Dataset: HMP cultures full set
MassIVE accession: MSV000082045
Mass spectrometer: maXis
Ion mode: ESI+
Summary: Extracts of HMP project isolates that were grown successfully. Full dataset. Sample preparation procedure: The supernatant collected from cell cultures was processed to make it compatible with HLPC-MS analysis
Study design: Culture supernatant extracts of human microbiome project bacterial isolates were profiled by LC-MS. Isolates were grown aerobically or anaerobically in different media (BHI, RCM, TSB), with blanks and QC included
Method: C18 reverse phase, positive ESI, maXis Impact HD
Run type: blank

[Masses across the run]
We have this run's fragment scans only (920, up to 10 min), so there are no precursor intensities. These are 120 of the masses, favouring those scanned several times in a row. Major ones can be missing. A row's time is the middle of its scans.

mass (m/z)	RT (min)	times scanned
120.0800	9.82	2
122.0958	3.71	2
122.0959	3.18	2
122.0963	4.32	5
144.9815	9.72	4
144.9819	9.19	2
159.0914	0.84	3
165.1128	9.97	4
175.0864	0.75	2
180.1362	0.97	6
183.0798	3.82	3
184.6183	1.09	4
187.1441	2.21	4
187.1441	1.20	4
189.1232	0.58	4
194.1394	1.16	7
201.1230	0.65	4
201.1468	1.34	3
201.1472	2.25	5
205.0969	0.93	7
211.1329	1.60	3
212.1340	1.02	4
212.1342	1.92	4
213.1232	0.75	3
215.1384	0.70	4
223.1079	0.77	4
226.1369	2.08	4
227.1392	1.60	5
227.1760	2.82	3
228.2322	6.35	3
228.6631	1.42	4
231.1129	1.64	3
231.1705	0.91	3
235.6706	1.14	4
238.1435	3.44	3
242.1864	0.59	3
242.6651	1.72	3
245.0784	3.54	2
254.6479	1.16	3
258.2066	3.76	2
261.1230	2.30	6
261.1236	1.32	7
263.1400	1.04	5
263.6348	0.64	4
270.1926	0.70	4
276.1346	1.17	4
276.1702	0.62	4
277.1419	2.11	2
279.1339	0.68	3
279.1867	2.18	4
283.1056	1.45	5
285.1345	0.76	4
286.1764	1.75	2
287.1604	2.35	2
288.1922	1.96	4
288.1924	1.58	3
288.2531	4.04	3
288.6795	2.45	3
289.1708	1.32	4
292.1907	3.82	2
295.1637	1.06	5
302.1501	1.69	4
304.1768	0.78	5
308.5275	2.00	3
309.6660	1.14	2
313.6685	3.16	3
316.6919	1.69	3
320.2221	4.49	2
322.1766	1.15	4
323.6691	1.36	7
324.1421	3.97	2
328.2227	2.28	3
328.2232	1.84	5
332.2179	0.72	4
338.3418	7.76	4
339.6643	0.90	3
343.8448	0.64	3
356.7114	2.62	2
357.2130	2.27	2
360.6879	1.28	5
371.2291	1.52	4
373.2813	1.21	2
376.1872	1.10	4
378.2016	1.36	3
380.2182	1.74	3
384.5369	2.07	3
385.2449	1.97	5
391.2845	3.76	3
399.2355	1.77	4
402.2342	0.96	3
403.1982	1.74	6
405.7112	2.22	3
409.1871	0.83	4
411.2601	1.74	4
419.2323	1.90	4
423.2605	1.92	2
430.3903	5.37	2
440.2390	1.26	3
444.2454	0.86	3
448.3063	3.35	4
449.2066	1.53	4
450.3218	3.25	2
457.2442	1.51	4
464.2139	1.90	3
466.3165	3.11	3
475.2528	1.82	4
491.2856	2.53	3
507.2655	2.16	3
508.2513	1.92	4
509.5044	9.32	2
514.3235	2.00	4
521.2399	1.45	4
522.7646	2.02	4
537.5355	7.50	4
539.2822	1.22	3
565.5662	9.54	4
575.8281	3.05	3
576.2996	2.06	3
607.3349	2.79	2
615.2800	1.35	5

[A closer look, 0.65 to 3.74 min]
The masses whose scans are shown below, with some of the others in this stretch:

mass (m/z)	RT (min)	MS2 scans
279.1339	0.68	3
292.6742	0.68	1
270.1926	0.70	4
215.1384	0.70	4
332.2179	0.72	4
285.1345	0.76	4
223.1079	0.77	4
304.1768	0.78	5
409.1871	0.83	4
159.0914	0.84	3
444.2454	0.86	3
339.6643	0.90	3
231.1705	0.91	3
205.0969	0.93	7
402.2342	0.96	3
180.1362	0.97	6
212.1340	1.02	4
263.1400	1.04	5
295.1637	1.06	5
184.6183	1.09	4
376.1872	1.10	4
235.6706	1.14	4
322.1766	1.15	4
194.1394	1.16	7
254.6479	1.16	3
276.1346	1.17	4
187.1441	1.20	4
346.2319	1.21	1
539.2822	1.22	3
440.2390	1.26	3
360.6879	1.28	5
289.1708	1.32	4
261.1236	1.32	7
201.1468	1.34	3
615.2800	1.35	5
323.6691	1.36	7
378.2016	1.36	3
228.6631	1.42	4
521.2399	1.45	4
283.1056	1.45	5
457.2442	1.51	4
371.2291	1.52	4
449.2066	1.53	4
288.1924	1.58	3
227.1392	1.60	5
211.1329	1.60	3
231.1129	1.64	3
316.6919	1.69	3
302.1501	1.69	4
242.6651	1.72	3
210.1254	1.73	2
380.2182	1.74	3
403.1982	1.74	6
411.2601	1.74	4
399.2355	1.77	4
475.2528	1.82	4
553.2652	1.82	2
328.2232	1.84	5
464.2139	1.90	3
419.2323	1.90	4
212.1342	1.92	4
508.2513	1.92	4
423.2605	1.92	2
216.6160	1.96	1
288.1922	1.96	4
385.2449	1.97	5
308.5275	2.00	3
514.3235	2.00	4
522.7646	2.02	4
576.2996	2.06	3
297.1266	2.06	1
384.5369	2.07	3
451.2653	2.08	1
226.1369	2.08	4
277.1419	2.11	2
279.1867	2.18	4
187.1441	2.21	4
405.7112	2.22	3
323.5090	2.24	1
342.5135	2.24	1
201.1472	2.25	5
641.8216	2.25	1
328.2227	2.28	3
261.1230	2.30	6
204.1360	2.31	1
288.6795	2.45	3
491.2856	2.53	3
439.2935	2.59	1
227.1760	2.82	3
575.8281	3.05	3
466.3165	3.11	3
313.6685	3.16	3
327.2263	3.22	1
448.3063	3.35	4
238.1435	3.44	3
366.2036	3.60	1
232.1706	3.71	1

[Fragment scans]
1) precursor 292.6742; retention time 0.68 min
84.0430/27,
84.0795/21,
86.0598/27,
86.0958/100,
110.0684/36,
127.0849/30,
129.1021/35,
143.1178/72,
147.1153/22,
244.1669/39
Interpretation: Low-mass fragments fit 86.0958 C5H12N+, 86.0598 C4H8NO+. Commonly read as 86.0958 (leucine or isoleucine immonium), though other structures fit. No confident formula. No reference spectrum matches.

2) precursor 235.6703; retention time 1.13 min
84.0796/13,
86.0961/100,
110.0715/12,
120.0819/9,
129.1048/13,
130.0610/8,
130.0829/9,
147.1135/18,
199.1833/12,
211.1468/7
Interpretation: No confident formula. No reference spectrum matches.

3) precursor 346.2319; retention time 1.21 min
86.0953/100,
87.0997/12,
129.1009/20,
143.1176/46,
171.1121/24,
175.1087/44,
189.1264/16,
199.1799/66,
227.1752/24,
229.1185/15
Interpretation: Ion formula probably C16H32N3O5+. (p = 0.71).
Annotated peaks: 229.1185 C10H17N2O4+ (C6H15NO lost) | 227.1752 C12H23N2O2+ (C4H9NO3 lost) | 199.1799 C11H23N2O+ (C5H9NO4 lost) | 189.1264 C13H17O+ | 171.1121 C8H15N2O2+ (C8H17NO3 lost) | 143.1176 C7H15N2O+ | 129.1009 C6H13N2O+ | 86.0953 C5H12N+

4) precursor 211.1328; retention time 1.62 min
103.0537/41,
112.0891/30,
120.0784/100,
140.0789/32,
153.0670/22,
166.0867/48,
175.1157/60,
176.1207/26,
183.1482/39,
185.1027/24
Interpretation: No confident formula. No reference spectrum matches.

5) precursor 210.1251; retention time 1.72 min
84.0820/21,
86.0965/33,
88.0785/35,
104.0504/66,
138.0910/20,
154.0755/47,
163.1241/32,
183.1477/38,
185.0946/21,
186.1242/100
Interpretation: Low-mass fragments fit 138.0910 C8H12NO+, 86.0965 C5H12N+. Commonly read as 86.0965 (leucine or isoleucine immonium), though other structures fit. No confident formula. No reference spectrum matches.

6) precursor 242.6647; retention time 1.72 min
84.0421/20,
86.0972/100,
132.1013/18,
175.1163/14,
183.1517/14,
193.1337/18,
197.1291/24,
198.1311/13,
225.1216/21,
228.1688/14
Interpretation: No confident formula. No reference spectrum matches.

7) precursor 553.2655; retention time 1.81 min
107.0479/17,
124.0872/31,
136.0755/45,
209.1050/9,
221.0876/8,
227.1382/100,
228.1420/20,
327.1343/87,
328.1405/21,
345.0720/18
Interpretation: Ion C29H37N4O7+, likely [M+H]+ of C29H36N4O7; structure open. (p = 0.80).
Annotated peaks: 345.0720 C16H13N2O7+ | 327.1343 C18H19N2O4+ | 227.1382 C11H19N2O3+ | 221.0876 C6H13N4O5+ | 136.0755 C8H10NO+ | 124.0872 C6H10N3+ | 107.0479 C7H7O+

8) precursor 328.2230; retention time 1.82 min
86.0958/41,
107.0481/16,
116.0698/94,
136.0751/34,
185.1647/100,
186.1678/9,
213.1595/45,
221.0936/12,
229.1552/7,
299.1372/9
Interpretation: Ion C16H30N3O4+, likely [M+H]+ of C16H29N3O4; structure open. (p = 0.97). Likely class: Carboxylic acids and derivatives.
Annotated peaks: 213.1595 C11H21N2O2+ (C5H9NO2 lost) | 185.1647 C10H21N2O+ (C6H9NO3 lost) | 136.0751 C8H10NO+ (C8H20N2O3 lost) | 116.0698 C5H10NO2+ | 107.0481 C7H7O+ | 86.0958 C5H12N+
Structure candidates for C16H29N3O4 [M+H]+, most likely first: Val-Leu-Pro, CC(C)CC(NC(=O)C(N)C(C)C)C(=O)N1CCCC1C(=O)O 29% | Val-Ile-Pro, CCC(C)C(NC(=O)C(N)C(C)C)C(=O)N1CCCC1C(=O)O 14% | Ile-Val-Pro, CCC(C)C(N)C(=O)NC(C(=O)N1CCCC1C(=O)O)C(C)C 6% | Leu-Val-Pro, CC(C)CC(N)C(=O)NC(C(=O)N1CCCC1C(=O)O)C(C)C 5% | not listed 46%

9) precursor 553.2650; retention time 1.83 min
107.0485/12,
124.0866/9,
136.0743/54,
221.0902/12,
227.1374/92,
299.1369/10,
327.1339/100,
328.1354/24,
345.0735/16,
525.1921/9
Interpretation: Ion C29H37N4O7+, likely [M+H]+ of C29H36N4O7; structure open. (p = 0.81).
Annotated peaks: 327.1339 C18H19N2O4+ | 299.1369 C17H19N2O3+ | 227.1374 C11H19N2O3+ | 124.0866 C6H10N3+ | 107.0485 C7H7O+

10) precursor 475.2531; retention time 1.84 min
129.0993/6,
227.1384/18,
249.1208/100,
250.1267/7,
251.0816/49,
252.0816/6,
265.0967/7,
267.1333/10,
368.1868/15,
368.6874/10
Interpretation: Composition C22H36N4NaO6+; not identified further. A better scan would help confirm this. (p = 0.91).
Annotated peaks: 267.1333 C13H19N2O4+ | 249.1208 C11H18N2NaO3+ | 227.1384 C11H19N2O3+

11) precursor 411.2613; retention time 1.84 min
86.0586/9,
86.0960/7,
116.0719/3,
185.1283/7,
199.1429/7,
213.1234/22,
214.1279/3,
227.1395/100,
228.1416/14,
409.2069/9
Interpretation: Ion C20H35N4O5+, likely [M+H]+ of C20H34N4O5; structure open. (p = 0.85).
Annotated peaks: 227.1395 C11H19N2O3+ (C9H16N2O2 lost) | 213.1234 C10H17N2O3+ (C10H18N2O2 lost) | 199.1429 C10H19N2O2+ | 185.1283 C9H17N2O2+ | 86.0960 C5H12N+

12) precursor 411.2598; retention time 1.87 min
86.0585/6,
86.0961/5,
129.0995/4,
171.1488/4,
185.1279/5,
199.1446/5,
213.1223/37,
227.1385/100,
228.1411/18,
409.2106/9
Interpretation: Ion C20H35N4O5+, likely [M+H]+ of C20H34N4O5; structure open. (p = 0.85).
Annotated peaks: 227.1385 C11H19N2O3+ (C9H16N2O2 lost) | 213.1223 C10H17N2O3+ (C10H18N2O2 lost) | 185.1279 C9H17N2O2+ | 171.1488 C9H19N2O+ | 86.0961 C5H12N+

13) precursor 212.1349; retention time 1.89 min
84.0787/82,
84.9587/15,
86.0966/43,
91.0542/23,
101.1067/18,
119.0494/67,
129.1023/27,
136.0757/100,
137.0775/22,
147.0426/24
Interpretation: Low-mass fragments fit 101.1067 C5H13N2+. No confident formula. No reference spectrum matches.

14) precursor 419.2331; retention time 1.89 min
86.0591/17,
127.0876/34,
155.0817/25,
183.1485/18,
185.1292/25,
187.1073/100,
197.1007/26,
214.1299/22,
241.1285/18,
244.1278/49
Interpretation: Low-mass fragments fit 86.0591 C4H8NO+. No confident formula. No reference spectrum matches.

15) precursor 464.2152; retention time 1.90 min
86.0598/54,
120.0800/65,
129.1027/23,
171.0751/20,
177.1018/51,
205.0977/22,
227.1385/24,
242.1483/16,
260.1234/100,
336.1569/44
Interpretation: Ion C21H30N5O7+, likely [M+H]+ of C21H29N5O7; structure open. A better scan would help confirm this. (p = 0.83).
Annotated peaks: 260.1234 C10H18N3O5+ | 242.1483 C11H20N3O3+ | 227.1385 C11H19N2O3+ | 177.1018 C10H13N2O+ | 171.0751 C7H11N2O3+ | 129.1027 C6H13N2O+ | 86.0598 C4H8NO+
Structure candidates for C21H29N5O7 [M+H]+, most likely first: CC(NC(=O)CNC(=O)C1CC(O)CN1C(=O)C(Cc1ccccc1)NC(=O)CN)C(=O)O (in silico) 14% | not listed 86%

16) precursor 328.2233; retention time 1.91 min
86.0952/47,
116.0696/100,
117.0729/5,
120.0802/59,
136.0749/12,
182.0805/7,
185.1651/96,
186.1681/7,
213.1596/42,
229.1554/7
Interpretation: Ion C16H30N3O4+, likely [M+H]+ of C16H29N3O4; structure open. (p = 0.98). Likely class: Carboxylic acids and derivatives.
Annotated peaks: 213.1596 C11H21N2O2+ (C5H9NO2 lost) | 185.1651 C10H21N2O+ (C6H9NO3 lost) | 182.0805 C9H12NO3+ (C7H18N2O lost) | 136.0749 C8H10NO+ (C8H20N2O3 lost) | 116.0696 C5H10NO2+ | 86.0952 C5H12N+
Structure candidates for C16H29N3O4 [M+H]+, most likely first: Val-Leu-Pro, CC(C)CC(NC(=O)C(N)C(C)C)C(=O)N1CCCC1C(=O)O 29% | Val-Ile-Pro, CCC(C)C(NC(=O)C(N)C(C)C)C(=O)N1CCCC1C(=O)O 14% | Ile-Val-Pro, CCC(C)C(N)C(=O)NC(C(=O)N1CCCC1C(=O)O)C(C)C 6% | Leu-Val-Pro, CC(C)CC(N)C(=O)NC(C(=O)N1CCCC1C(=O)O)C(C)C 5% | not listed 46%

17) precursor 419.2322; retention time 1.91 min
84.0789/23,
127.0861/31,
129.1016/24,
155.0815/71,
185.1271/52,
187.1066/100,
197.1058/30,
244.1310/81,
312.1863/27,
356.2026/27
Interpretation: Low-mass fragments fit 127.0861 C6H11N2O+. No confident formula. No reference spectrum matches.

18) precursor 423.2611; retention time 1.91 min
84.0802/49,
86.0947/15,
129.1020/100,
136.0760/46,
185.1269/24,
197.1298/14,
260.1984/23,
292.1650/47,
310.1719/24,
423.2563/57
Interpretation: Ion formula probably C21H35N4O5+. A better scan would help confirm this. (p = 0.81).
Annotated peaks: 423.2563 C21H35N4O5+ precursor | 292.1650 C15H22N3O3+ (C6H13NO2 lost) | 136.0760 C8H10NO+ | 129.1020 C6H13N2O+ | 84.0802 C5H10N+
Structure candidates for C21H34N4O5 [M+H]+, most likely first: Tyr-Lys-Leu, CC(C)CC(NC(=O)C(CCCCN)NC(=O)C(N)Cc1ccc(O)cc1)C(=O)O 10% | Tyr-Lys-Ile, CCC(C)C(NC(=O)C(CCCCN)NC(=O)C(N)Cc1ccc(O)cc1)C(=O)O 8% | Lys-Tyr-Ile, CCC(C)C(NC(=O)C(Cc1ccc(O)cc1)NC(=O)C(N)CCCCN)C(=O)O 6% | Lys-Tyr-Leu, CC(C)CC(NC(=O)C(Cc1ccc(O)cc1)NC(=O)C(N)CCCCN)C(=O)O 5% | not listed 71%

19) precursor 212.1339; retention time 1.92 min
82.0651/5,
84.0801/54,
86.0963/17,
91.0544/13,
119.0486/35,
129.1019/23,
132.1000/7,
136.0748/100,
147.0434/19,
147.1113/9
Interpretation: No confident formula. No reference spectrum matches.

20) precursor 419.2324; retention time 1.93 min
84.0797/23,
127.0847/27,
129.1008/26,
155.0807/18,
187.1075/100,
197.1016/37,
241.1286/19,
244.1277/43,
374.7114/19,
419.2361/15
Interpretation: Low-mass fragments fit 84.0797 C5H10N+. Commonly read as 84.0797 (lysine or pipecolate immonium), though other structures fit. No confident formula. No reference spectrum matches.

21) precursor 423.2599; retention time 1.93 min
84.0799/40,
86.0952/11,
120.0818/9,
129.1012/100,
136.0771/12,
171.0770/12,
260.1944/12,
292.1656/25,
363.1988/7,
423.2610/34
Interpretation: Ion C21H35N4O5+, likely [M+H]+ of C21H34N4O5; structure open. (p = 0.74).
Annotated peaks: 423.2610 C21H35N4O5+ precursor | 292.1656 C15H22N3O3+ (C6H13NO2 lost) | 129.1012 C6H13N2O+ | 86.0952 C5H12N+ | 84.0799 C5H10N+
Structure candidates for C21H34N4O5 [M+H]+, most likely first: Tyr-Lys-Leu, CC(C)CC(NC(=O)C(CCCCN)NC(=O)C(N)Cc1ccc(O)cc1)C(=O)O 14% | Tyr-Lys-Ile, CCC(C)C(NC(=O)C(CCCCN)NC(=O)C(N)Cc1ccc(O)cc1)C(=O)O 12% | Lys-Tyr-Ile, CCC(C)C(NC(=O)C(Cc1ccc(O)cc1)NC(=O)C(N)CCCCN)C(=O)O 9% | Lys-Tyr-Leu, CC(C)CC(NC(=O)C(Cc1ccc(O)cc1)NC(=O)C(N)CCCCN)C(=O)O 7% | not listed 58%

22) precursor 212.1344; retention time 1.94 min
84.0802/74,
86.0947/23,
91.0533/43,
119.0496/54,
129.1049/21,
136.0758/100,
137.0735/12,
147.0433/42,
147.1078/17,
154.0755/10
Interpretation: Low-mass fragments fit 84.0802 C5H10N+. Commonly read as 84.0802 (lysine or pipecolate immonium), though other structures fit. No confident formula. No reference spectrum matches.

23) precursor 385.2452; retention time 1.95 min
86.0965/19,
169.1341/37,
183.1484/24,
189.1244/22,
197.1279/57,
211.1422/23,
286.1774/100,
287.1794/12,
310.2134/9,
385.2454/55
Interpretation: Ion C18H33N4O5+, likely [M+H]+ of C18H32N4O5; structure open. (p = 0.92). Likely class: Polypeptides. A better scan would help confirm this.
Annotated peaks: 385.2454 C18H33N4O5+ precursor | 197.1279 C10H17N2O2+ (C8H16N2O3 lost) | 183.1484 C10H19N2O+ | 86.0965 C5H12N+

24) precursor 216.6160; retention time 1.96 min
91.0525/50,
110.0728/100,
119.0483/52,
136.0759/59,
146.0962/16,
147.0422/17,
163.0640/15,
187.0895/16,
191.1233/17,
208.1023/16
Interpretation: No confident formula. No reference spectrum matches.

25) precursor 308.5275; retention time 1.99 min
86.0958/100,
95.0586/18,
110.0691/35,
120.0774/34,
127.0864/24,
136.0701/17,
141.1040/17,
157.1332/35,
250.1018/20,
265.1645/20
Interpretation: Low-mass fragments fit 86.0958 C5H12N+. Commonly read as 86.0958 (leucine or isoleucine immonium), though other structures fit. No confident formula. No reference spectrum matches.

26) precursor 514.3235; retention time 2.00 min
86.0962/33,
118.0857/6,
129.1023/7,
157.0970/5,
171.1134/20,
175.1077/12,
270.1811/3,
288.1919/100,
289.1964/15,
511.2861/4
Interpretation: Low-mass fragments fit 129.1023 C6H13N2O+, 118.0857 C5H12NO2+, 86.0962 C5H12N+. Commonly read as 86.0962 (leucine or isoleucine immonium), though other structures fit. No confident formula. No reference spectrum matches.

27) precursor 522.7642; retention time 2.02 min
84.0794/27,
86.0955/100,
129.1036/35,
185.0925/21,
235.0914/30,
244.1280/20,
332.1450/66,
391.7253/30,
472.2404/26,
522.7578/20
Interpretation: Low-mass fragments fit 86.0955 C5H12N+. Commonly read as 86.0955 (leucine or isoleucine immonium), though other structures fit. No confident formula. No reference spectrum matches.

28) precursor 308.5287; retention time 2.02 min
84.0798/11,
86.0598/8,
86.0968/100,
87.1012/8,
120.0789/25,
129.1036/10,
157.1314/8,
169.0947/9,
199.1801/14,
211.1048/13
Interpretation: Low-mass fragments fit 86.0968 C5H12N+, 86.0598 C4H8NO+, 84.0798 C5H10N+. Commonly read as 86.0968 (leucine or isoleucine immonium), though other structures fit. No confident formula. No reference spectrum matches.

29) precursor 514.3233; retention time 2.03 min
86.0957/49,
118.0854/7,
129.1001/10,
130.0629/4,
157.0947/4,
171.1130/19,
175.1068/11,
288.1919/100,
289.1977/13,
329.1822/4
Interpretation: Low-mass fragments fit 118.0854 C5H12NO2+, 86.0957 C5H12N+. Commonly read as 86.0957 (leucine or isoleucine immonium), though other structures fit. No confident formula. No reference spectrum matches.

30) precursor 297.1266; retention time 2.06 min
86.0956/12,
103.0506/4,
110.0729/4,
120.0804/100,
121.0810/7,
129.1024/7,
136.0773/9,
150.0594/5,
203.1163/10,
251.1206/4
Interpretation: [M+H]+ of C14H20N2O3S; probably H-Phe-Met-OH, CSCCC(NC(=O)C(N)Cc1ccccc1)C(=O)O or a near isomer. (p = 0.90). Likely class: Carboxylic acids and derivatives.
Annotated peaks: 203.1163 C12H15N2O+ (C2H6O2S lost) | 129.1024 C6H13N2O+ (C8H8O2S lost) | 86.0956 C5H12N+

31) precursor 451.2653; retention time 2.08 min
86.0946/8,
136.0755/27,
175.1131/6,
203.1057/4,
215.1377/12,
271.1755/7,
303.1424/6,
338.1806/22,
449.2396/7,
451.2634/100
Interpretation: Ion formula probably C21H35N6O5+. (p = 0.76).
Annotated peaks: 451.2634 C21H35N6O5+ precursor | 338.1806 C15H24N5O4+ (C6H11NO lost) | 271.1755 C12H23N4O3+ (C9H12N2O2 lost) | 215.1377 C10H19N2O3+ | 203.1057 C13H15O2+ | 136.0755 C8H10NO+
Structure candidates for C21H34N6O5 [M+H]+, most likely first: Ile-Tyr-Arg, CCC(C)C(N)C(=O)NC(Cc1ccc(O)cc1)C(=O)NC(CCCN=C(N)N)C(=O)O 6% | Tyr-Arg-Ile, CCC(C)C(NC(=O)C(CCCN=C(N)N)NC(=O)C(N)Cc1ccc(O)cc1)C(=O)O 4% | tyrosylleucylarginine, CC(C)CC(NC(=O)C(N)Cc1ccc(O)cc1)C(=O)NC(CCCN=C(N)N)C(=O)O 4% | Leu-Tyr-Arg, CC(C)CC(N)C(=O)NC(Cc1ccc(O)cc1)C(=O)NC(CCCN=C(N)N)C(=O)O 3% | not listed 83%

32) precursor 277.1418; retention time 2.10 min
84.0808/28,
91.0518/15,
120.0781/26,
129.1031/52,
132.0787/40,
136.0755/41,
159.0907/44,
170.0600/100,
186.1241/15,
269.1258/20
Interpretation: Low-mass fragments fit 159.0907 C10H11N2+, 84.0808 C5H10N+. Commonly read as 159.0907 (tryptophan immonium), 84.0808 (lysine or pipecolate immonium), though other structures fit. No confident formula. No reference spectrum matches.

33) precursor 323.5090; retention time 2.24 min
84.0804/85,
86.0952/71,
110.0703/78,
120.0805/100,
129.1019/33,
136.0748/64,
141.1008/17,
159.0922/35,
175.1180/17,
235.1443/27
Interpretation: Low-mass fragments fit 110.0703 C5H8N3+, 84.0804 C5H10N+. Commonly read as 110.0703 (histidine immonium), 84.0804 (lysine or pipecolate immonium), though other structures fit. No confident formula. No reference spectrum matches.

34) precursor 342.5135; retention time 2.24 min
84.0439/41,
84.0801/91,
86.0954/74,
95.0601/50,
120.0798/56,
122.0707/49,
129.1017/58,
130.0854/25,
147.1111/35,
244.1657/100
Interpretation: Low-mass fragments fit 122.0707 C6H8N3+, 95.0601 C5H7N2+, 86.0954 C5H12N+, 84.0801 C5H10N+, 84.0439 C4H6NO+. Commonly read as 86.0954 (leucine or isoleucine immonium), 84.0801 (lysine or pipecolate immonium), 84.0439 (glutamate or glutamine fragment), though other structures fit. No confident formula. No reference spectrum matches.

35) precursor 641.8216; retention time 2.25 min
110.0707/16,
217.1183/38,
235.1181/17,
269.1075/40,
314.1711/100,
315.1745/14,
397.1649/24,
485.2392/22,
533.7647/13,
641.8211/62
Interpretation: Low-mass fragments fit 110.0707 C5H8N3+. Commonly read as 110.0707 (histidine immonium), though other structures fit. No confident formula. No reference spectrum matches.

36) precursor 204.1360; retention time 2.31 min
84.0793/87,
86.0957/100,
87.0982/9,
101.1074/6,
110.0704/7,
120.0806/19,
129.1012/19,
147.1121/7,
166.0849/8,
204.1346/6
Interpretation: Low-mass fragments fit 101.1074 C5H13N2+, 86.0957 C5H12N+. Commonly read as 86.0957 (leucine or isoleucine immonium), though other structures fit. No confident formula. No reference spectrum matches.

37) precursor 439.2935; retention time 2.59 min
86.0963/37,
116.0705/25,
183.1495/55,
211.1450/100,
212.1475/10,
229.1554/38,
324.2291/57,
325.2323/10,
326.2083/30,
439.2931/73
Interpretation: Low-mass fragments fit 116.0705 C5H10NO2+, 86.0963 C5H12N+. Commonly read as 86.0963 (leucine or isoleucine immonium), though other structures fit. No confident formula. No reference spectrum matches.

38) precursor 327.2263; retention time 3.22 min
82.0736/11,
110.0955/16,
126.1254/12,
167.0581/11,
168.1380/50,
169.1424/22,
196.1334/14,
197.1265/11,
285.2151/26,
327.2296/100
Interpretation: Losses from the precursor: C2H2O to 285.2151. Low-mass fragments fit 168.1380 C10H18NO+, 110.0955 C7H12N+. No confident formula. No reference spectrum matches.

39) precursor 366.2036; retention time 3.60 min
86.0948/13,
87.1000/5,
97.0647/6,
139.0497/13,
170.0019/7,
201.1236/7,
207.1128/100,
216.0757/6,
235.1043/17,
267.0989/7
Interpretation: Ion C18H28N3O5+, likely [M+H]+ of C18H27N3O5; structure open. A better scan would help confirm this. (p = 0.75).
Annotated peaks: 207.1128 C11H15N2O2+ (C7H13NO3 lost) | 201.1236 C9H17N2O3+ (C9H11NO2 lost) | 139.0497 C6H7N2O2+ | 97.0647 C6H9O+

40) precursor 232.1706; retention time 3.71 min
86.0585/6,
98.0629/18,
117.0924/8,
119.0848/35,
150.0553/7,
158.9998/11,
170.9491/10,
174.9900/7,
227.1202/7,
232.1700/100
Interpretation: Composition C15H22NO+; not identified further. A better scan would help confirm this.

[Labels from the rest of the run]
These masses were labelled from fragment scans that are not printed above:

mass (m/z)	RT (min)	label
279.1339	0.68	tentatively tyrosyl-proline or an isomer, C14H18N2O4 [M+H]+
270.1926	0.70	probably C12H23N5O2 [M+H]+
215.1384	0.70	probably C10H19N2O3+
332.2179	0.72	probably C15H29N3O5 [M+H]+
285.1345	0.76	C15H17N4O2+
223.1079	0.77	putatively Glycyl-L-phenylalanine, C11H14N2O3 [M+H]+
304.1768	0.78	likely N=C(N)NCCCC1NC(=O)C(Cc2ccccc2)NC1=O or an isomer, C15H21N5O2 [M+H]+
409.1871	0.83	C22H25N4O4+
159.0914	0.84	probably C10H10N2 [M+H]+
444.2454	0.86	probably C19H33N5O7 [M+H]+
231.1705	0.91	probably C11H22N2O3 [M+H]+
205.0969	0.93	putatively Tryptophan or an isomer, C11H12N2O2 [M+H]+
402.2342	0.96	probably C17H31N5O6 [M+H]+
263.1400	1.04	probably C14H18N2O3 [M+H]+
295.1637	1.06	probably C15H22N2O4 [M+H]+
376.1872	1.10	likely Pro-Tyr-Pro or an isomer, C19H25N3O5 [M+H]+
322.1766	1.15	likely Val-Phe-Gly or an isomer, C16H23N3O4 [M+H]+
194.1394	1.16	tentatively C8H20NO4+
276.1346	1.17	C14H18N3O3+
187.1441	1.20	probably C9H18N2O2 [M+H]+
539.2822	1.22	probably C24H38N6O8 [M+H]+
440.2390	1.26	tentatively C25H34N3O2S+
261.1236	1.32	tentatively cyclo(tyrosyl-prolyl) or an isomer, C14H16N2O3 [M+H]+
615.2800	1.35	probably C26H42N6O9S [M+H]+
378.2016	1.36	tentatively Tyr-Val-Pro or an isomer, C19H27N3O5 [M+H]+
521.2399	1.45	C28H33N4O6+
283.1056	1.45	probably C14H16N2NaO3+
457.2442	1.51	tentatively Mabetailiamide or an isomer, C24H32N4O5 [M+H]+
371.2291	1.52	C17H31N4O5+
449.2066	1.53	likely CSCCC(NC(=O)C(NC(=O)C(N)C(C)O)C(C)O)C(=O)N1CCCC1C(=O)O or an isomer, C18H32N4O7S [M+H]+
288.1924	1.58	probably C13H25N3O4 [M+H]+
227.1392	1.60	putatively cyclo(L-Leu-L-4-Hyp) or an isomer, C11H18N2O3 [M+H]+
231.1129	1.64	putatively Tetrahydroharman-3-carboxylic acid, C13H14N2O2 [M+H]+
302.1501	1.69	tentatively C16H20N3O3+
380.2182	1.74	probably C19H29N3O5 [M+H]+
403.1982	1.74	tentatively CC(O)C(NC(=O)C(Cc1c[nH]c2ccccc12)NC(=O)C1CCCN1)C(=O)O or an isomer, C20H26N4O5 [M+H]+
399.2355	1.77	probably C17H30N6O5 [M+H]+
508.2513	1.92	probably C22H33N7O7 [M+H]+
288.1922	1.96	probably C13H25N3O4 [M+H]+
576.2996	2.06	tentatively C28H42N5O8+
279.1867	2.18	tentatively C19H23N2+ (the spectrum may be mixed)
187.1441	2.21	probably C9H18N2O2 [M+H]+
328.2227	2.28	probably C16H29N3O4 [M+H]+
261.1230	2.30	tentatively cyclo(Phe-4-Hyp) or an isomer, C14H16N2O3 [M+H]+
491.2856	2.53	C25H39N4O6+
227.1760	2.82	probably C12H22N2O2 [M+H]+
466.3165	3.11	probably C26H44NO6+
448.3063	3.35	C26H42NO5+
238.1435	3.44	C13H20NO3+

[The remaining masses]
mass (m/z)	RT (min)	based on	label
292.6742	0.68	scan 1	unlabelled
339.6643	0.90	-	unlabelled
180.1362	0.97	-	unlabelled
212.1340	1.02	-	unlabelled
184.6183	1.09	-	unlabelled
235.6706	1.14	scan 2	unlabelled
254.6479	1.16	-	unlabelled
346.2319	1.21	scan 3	tentatively C16H32N3O5+
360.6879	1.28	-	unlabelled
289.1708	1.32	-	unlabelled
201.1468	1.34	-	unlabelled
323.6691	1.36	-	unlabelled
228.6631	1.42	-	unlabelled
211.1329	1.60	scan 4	unlabelled
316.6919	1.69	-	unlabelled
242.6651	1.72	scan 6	unlabelled
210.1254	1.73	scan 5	unlabelled
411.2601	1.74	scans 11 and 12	probably C20H34N4O5 [M+H]+
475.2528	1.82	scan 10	probably C22H36N4NaO6+
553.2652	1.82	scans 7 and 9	probably C29H36N4O7 [M+H]+
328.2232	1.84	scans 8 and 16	probably C16H29N3O4 [M+H]+
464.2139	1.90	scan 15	probably C21H29N5O7 [M+H]+
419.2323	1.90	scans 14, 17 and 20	unlabelled
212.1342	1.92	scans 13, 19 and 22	unlabelled
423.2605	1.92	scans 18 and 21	probably C21H34N4O5 [M+H]+
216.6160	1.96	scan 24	unlabelled
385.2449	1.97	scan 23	probably C18H32N4O5 [M+H]+
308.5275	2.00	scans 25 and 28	unlabelled
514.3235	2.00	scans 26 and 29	unlabelled
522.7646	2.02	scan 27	unlabelled
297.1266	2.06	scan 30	likely H-Phe-Met-OH or an isomer, C14H20N2O3S [M+H]+
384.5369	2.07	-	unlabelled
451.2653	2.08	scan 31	tentatively C21H35N6O5+
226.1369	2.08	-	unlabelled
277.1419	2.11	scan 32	unlabelled
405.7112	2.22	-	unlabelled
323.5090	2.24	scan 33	unlabelled
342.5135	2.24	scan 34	unlabelled
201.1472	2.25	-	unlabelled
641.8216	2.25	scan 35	unlabelled
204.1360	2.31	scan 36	unlabelled
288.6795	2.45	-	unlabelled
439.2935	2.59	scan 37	unlabelled
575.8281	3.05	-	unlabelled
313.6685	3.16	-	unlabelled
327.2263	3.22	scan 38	unlabelled
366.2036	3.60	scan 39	probably C18H27N3O5 [M+H]+
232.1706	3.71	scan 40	probably C15H22NO+